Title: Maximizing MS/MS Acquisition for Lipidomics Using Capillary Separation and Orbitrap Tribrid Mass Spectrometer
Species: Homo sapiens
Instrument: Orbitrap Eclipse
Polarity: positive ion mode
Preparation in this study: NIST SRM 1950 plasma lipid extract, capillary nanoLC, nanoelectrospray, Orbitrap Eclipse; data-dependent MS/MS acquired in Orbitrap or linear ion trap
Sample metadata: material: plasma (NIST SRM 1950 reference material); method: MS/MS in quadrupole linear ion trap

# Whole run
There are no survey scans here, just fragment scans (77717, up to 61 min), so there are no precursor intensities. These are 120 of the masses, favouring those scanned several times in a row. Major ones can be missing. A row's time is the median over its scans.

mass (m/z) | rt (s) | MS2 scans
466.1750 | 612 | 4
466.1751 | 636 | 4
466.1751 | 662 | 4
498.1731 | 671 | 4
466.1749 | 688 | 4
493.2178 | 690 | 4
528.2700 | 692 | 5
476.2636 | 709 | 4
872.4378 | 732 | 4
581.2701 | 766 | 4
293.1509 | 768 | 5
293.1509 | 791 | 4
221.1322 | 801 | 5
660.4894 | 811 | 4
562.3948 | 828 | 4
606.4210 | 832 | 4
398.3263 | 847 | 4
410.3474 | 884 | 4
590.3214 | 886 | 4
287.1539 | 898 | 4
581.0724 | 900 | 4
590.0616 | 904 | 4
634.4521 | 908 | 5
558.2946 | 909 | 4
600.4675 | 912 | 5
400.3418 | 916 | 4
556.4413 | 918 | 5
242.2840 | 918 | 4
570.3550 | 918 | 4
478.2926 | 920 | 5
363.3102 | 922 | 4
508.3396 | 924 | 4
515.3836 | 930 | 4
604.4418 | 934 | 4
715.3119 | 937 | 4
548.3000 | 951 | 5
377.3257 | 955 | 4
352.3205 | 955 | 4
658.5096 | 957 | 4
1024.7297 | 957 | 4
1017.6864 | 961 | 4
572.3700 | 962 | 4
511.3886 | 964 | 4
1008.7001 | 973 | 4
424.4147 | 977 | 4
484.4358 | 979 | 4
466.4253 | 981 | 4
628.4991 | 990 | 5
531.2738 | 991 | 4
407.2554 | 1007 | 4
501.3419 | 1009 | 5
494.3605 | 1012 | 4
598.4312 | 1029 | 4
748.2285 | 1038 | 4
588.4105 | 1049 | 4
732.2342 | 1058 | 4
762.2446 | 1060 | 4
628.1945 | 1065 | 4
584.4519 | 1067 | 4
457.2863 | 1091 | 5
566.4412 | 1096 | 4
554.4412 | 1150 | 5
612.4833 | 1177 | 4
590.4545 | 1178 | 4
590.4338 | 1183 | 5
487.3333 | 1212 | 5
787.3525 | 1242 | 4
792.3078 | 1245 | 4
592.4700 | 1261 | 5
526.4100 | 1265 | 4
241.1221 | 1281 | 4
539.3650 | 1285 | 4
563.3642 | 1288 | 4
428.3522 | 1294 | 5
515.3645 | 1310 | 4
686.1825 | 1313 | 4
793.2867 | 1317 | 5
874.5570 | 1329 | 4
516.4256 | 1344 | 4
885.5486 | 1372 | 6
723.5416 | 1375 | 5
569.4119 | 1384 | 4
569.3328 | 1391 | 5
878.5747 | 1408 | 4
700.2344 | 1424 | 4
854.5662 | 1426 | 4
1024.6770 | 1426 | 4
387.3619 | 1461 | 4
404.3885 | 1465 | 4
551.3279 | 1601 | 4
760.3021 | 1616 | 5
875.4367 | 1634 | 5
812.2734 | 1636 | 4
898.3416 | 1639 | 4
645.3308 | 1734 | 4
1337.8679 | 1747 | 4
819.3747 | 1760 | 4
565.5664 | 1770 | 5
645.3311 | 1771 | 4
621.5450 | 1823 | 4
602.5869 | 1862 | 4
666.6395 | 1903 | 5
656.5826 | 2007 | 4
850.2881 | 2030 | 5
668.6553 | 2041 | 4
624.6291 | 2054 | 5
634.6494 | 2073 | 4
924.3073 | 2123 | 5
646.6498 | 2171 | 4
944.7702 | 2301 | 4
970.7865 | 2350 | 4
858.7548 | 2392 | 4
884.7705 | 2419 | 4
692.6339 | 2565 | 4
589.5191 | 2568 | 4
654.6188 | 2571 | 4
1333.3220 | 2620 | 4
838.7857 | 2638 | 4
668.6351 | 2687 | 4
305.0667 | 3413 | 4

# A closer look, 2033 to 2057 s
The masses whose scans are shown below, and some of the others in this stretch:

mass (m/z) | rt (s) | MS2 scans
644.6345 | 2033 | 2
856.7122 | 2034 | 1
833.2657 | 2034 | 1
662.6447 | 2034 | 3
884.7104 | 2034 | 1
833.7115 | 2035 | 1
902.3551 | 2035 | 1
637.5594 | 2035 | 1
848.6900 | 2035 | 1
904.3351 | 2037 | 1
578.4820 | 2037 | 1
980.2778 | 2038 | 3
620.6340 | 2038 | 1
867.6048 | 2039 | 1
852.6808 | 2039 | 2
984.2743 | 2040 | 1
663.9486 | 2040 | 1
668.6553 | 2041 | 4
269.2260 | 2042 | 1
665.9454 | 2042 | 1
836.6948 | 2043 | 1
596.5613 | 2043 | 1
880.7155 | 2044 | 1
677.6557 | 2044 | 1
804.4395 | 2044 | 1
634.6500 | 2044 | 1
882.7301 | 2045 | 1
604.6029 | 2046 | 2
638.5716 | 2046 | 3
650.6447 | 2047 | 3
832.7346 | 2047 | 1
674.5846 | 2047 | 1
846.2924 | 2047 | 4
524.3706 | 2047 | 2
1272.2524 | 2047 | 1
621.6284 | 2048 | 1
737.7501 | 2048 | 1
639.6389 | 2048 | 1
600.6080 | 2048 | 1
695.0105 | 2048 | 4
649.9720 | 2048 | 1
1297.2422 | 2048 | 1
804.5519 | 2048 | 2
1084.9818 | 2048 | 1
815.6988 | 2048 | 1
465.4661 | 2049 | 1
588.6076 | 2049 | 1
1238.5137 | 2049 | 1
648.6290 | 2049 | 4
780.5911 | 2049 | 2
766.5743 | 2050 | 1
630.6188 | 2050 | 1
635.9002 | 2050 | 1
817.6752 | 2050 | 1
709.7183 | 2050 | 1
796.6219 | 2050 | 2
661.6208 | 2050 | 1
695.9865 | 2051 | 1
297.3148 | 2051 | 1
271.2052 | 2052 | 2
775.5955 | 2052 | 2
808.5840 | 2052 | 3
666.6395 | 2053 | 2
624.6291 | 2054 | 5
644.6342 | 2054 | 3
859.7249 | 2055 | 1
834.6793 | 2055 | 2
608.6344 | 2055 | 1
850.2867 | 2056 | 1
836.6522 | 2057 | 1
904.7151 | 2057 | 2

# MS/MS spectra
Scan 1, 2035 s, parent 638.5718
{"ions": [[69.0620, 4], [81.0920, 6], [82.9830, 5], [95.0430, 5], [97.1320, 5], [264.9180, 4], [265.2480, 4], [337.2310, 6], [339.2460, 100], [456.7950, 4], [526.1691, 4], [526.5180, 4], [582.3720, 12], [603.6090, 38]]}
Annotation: Ion formula probably C39H76NO5+. Much of the strong signal is not assigned to this ion.

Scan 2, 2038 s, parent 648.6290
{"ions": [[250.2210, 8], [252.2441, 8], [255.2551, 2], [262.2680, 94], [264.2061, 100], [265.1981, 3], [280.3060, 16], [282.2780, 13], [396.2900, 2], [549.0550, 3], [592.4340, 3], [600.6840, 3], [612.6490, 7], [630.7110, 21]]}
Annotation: Composition C42H82NO3+; not identified further. A better scan would help confirm this.

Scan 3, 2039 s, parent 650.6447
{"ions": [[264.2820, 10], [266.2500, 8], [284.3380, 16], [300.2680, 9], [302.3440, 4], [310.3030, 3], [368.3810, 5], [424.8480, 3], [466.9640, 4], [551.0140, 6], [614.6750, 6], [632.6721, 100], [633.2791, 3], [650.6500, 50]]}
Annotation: Ion formula probably C42H84NO3+. Much of the strong signal is not assigned to this ion.

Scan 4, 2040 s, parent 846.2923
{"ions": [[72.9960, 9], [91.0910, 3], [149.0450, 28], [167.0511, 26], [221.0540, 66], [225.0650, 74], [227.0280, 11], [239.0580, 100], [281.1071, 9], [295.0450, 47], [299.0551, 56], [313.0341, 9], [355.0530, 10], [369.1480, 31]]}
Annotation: Reads as siloxane background ion. A better scan would help confirm this. Estimated probability 0.93.

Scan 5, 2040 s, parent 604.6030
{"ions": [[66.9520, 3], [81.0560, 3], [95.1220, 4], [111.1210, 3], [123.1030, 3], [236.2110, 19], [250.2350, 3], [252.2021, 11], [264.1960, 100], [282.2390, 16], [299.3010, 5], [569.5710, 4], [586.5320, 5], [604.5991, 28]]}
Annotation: Ion formula probably C40H78NO2+.

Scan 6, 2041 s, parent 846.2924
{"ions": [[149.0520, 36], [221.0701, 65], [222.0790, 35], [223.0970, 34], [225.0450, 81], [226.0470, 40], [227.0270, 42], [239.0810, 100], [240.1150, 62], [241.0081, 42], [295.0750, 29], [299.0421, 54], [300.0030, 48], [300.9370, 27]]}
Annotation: Reads as siloxane background ion. A better scan would help confirm this. Estimated probability 0.93.

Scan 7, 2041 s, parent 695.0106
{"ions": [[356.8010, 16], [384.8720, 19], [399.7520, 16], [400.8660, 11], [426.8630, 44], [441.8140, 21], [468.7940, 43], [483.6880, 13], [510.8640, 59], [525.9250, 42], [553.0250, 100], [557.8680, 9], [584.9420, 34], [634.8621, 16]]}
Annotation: Reads as inorganic or metal-containing ion. Estimated probability 0.65.

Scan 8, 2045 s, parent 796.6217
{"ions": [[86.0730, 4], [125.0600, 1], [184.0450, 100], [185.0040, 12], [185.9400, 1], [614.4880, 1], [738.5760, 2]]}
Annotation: Ion formula probably C46H87NO7P+.

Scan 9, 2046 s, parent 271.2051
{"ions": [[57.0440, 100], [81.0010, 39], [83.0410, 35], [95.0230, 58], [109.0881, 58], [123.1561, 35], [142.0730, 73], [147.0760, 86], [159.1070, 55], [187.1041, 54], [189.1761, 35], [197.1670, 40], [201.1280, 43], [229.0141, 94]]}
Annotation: Unassigned.

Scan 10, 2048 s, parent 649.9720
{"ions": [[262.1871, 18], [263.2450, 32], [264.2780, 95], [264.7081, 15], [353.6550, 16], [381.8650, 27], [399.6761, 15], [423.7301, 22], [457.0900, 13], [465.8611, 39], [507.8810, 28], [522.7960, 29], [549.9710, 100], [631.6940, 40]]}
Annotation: Reads as inorganic or metal-containing ion. Estimated probability 0.65.

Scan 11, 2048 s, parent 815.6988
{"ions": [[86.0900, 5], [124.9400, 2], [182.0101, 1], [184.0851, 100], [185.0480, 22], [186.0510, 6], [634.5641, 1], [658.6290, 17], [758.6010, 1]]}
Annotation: Tentatively the lipid SM 42:1;O2 (C47H95N2O6P, [M+H]+). Estimated probability 0.67.

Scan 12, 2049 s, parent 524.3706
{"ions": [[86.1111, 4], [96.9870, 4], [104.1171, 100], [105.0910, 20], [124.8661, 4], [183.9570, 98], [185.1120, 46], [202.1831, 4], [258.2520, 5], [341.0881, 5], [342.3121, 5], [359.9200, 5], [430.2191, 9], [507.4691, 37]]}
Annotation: Composition C26H55NO7P+; not identified further. A better scan would help confirm this. Much of the strong signal is not assigned to this ion.

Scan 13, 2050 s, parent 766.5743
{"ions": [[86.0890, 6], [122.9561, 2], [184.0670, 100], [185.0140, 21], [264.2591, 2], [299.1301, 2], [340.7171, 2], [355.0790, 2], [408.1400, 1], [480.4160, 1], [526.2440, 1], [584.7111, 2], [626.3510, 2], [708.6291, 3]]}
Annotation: Composition C44H81NO7P+; not identified further. Much of the strong signal is not assigned to this ion.

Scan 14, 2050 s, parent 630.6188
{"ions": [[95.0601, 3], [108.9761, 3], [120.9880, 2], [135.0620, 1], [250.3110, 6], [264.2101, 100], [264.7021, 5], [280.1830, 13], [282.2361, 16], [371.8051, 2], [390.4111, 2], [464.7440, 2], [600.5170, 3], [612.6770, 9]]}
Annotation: Ion formula probably C42H80NO2+. A better scan would help confirm this.

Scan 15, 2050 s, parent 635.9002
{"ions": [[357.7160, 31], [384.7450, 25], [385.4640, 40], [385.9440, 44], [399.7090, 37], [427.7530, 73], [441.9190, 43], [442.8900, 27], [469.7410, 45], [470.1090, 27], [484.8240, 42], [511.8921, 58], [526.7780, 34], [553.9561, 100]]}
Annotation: Reads as inorganic or metal-containing ion. Estimated probability 0.65.

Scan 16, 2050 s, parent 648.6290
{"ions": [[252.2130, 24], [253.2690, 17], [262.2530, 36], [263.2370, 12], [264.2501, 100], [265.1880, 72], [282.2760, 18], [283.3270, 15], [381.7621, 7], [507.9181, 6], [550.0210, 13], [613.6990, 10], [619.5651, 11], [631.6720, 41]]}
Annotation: Ion formula probably C42H82NO3+. Much of the strong signal is not assigned to this ion.

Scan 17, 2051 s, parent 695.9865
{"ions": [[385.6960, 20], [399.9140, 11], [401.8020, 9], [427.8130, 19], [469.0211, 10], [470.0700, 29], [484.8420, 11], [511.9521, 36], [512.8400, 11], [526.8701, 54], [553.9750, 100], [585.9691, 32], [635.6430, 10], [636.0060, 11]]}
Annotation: Reads as inorganic or metal-containing ion. Estimated probability 0.65.

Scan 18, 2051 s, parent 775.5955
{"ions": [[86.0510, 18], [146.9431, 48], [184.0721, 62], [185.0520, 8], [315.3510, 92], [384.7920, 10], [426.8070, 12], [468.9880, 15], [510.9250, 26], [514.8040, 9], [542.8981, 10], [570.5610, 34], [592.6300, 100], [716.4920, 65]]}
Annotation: Ion formula probably C42H84N2O8P+. Much of the strong signal is not assigned to this ion.

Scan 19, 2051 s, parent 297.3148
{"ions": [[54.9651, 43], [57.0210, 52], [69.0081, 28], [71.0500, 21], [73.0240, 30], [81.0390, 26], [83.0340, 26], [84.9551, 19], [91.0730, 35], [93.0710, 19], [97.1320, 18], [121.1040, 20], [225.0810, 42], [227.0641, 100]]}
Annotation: Unknown.

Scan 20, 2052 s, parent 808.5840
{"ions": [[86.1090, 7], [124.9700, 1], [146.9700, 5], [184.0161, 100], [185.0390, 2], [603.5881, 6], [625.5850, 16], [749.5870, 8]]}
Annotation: Tentatively the lipid PC 38:5 (C46H82NO8P, [M+H]+). Estimated probability 0.52.

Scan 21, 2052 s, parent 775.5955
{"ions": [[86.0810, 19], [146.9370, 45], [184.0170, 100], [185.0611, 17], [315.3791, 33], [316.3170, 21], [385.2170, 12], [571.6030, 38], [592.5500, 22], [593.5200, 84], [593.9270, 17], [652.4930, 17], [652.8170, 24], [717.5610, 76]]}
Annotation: Tentatively the lipid PC 34:2 (C42H80NO8P, [M+NH4]+).

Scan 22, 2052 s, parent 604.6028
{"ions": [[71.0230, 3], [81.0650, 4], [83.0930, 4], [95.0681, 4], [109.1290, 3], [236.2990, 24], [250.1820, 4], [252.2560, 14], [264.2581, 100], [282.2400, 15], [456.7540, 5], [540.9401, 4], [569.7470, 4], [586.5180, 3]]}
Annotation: Ion formula probably C40H78NO2+. A better scan would help confirm this. Much of the strong signal is not assigned to this ion.

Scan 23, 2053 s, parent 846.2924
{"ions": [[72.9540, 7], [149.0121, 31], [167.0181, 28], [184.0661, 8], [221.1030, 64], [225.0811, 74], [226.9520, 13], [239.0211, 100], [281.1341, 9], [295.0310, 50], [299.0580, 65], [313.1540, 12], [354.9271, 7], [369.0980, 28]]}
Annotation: Reads as siloxane background ion. A better scan would help confirm this. Estimated probability 0.93.

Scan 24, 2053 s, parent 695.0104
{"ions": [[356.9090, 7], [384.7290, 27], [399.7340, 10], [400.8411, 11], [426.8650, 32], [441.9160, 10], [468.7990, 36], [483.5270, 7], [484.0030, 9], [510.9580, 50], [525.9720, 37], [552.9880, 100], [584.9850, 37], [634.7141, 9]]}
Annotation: Reads as inorganic or metal-containing ion. Estimated probability 0.65.

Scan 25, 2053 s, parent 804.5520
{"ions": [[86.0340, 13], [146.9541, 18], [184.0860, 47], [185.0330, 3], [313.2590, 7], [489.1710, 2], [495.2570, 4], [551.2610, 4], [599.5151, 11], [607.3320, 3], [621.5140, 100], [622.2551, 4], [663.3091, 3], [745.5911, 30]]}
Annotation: C44H80NNaO8P+; most likely C44H80NO8P as [M+Na]+. No structure assigned. Estimated probability 0.86. Likely class: Glycerophospholipids. A better scan would help confirm this.

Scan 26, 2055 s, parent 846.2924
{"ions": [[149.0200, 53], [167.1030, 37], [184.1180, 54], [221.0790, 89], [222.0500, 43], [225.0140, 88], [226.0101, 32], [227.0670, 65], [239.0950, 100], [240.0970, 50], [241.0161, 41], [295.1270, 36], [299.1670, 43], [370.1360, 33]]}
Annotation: Reads as siloxane background ion. A better scan would help confirm this. Estimated probability 0.93.

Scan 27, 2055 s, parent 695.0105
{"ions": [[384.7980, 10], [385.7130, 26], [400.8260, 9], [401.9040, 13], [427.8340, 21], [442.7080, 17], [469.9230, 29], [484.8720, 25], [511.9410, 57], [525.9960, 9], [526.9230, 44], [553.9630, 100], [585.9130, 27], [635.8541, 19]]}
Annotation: Reads as inorganic or metal-containing ion. Estimated probability 0.65.

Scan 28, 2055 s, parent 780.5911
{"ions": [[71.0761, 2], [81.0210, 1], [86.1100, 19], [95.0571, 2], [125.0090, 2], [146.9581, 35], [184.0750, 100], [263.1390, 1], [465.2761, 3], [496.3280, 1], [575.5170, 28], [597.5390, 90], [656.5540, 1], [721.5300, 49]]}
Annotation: Ion formula probably C45H83NO7P+.

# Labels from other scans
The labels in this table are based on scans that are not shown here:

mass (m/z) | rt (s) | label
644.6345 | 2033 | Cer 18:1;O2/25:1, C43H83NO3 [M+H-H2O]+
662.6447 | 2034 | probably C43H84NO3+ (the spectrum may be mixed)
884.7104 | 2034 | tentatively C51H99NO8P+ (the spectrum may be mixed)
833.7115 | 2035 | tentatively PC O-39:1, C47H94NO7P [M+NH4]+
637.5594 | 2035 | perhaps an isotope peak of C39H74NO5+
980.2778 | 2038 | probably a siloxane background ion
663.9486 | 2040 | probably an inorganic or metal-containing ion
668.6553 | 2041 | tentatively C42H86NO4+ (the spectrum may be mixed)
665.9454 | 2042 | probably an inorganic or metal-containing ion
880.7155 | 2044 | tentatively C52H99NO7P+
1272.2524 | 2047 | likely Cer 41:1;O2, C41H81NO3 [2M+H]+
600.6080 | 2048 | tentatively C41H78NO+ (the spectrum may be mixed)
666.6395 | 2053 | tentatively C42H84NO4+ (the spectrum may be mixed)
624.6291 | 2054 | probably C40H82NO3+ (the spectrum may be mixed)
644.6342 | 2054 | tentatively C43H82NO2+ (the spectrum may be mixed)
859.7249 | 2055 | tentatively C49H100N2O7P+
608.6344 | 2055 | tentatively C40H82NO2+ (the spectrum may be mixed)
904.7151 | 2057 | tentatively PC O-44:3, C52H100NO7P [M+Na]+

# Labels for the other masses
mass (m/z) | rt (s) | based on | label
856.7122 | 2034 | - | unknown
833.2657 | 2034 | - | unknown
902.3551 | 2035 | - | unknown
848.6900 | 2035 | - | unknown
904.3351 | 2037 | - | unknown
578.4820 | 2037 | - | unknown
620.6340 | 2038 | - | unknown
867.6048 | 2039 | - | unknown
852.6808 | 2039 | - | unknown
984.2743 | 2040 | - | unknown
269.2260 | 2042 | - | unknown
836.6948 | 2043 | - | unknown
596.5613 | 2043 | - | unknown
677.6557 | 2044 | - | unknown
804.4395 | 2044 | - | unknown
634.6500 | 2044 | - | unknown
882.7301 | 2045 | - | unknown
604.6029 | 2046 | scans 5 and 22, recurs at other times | tentatively C40H78NO2+ (perhaps background, or a peak's tail)
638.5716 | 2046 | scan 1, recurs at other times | tentatively C39H76NO5+ (the spectrum may be mixed) (perhaps background, or a peak's tail)
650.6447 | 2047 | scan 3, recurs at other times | tentatively C42H84NO3+ (the spectrum may be mixed) (perhaps background, or a peak's tail)
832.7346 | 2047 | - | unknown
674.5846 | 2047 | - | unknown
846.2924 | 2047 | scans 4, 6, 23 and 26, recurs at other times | probably a siloxane background ion (perhaps background, or a peak's tail)
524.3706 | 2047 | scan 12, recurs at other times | probably C26H55NO7P+ (the spectrum may be mixed) (perhaps background, or a peak's tail)
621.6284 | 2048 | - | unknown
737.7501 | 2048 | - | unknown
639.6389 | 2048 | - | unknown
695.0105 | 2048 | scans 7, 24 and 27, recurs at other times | probably an inorganic or metal-containing ion (perhaps background, or a peak's tail)
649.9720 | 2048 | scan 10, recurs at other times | probably an inorganic or metal-containing ion (perhaps background, or a peak's tail)
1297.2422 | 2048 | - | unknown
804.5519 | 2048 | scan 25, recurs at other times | probably C44H80NO8P [M+Na]+ (perhaps background, or a peak's tail)
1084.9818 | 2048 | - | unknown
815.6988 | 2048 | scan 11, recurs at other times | tentatively SM 42:1;O2, C47H95N2O6P [M+H]+ (perhaps background, or a peak's tail)
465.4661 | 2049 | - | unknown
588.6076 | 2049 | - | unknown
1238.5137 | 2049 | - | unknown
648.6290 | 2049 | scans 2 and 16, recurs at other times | probably C42H82NO3+ (perhaps background, or a peak's tail)
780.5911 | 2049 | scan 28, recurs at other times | tentatively C45H83NO7P+ (perhaps background, or a peak's tail)
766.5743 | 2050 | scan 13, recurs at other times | probably C44H81NO7P+ (the spectrum may be mixed) (perhaps background, or a peak's tail)
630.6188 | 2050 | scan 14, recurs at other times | tentatively C42H80NO2+ (perhaps background, or a peak's tail)
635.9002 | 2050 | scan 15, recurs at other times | probably an inorganic or metal-containing ion (perhaps background, or a peak's tail)
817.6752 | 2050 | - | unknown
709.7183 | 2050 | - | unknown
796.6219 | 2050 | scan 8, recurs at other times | tentatively C46H87NO7P+ (perhaps background, or a peak's tail)
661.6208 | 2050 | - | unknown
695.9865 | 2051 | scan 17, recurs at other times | probably an inorganic or metal-containing ion (perhaps background, or a peak's tail)
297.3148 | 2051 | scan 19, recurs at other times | unknown (perhaps background, or a peak's tail)
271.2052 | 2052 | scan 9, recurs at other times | unknown (perhaps background, or a peak's tail)
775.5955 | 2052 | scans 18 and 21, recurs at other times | tentatively PC 34:2, C42H80NO8P [M+NH4]+ (perhaps background, or a peak's tail)
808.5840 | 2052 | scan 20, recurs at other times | tentatively PC 38:5, C46H82NO8P [M+H]+ (perhaps background, or a peak's tail)
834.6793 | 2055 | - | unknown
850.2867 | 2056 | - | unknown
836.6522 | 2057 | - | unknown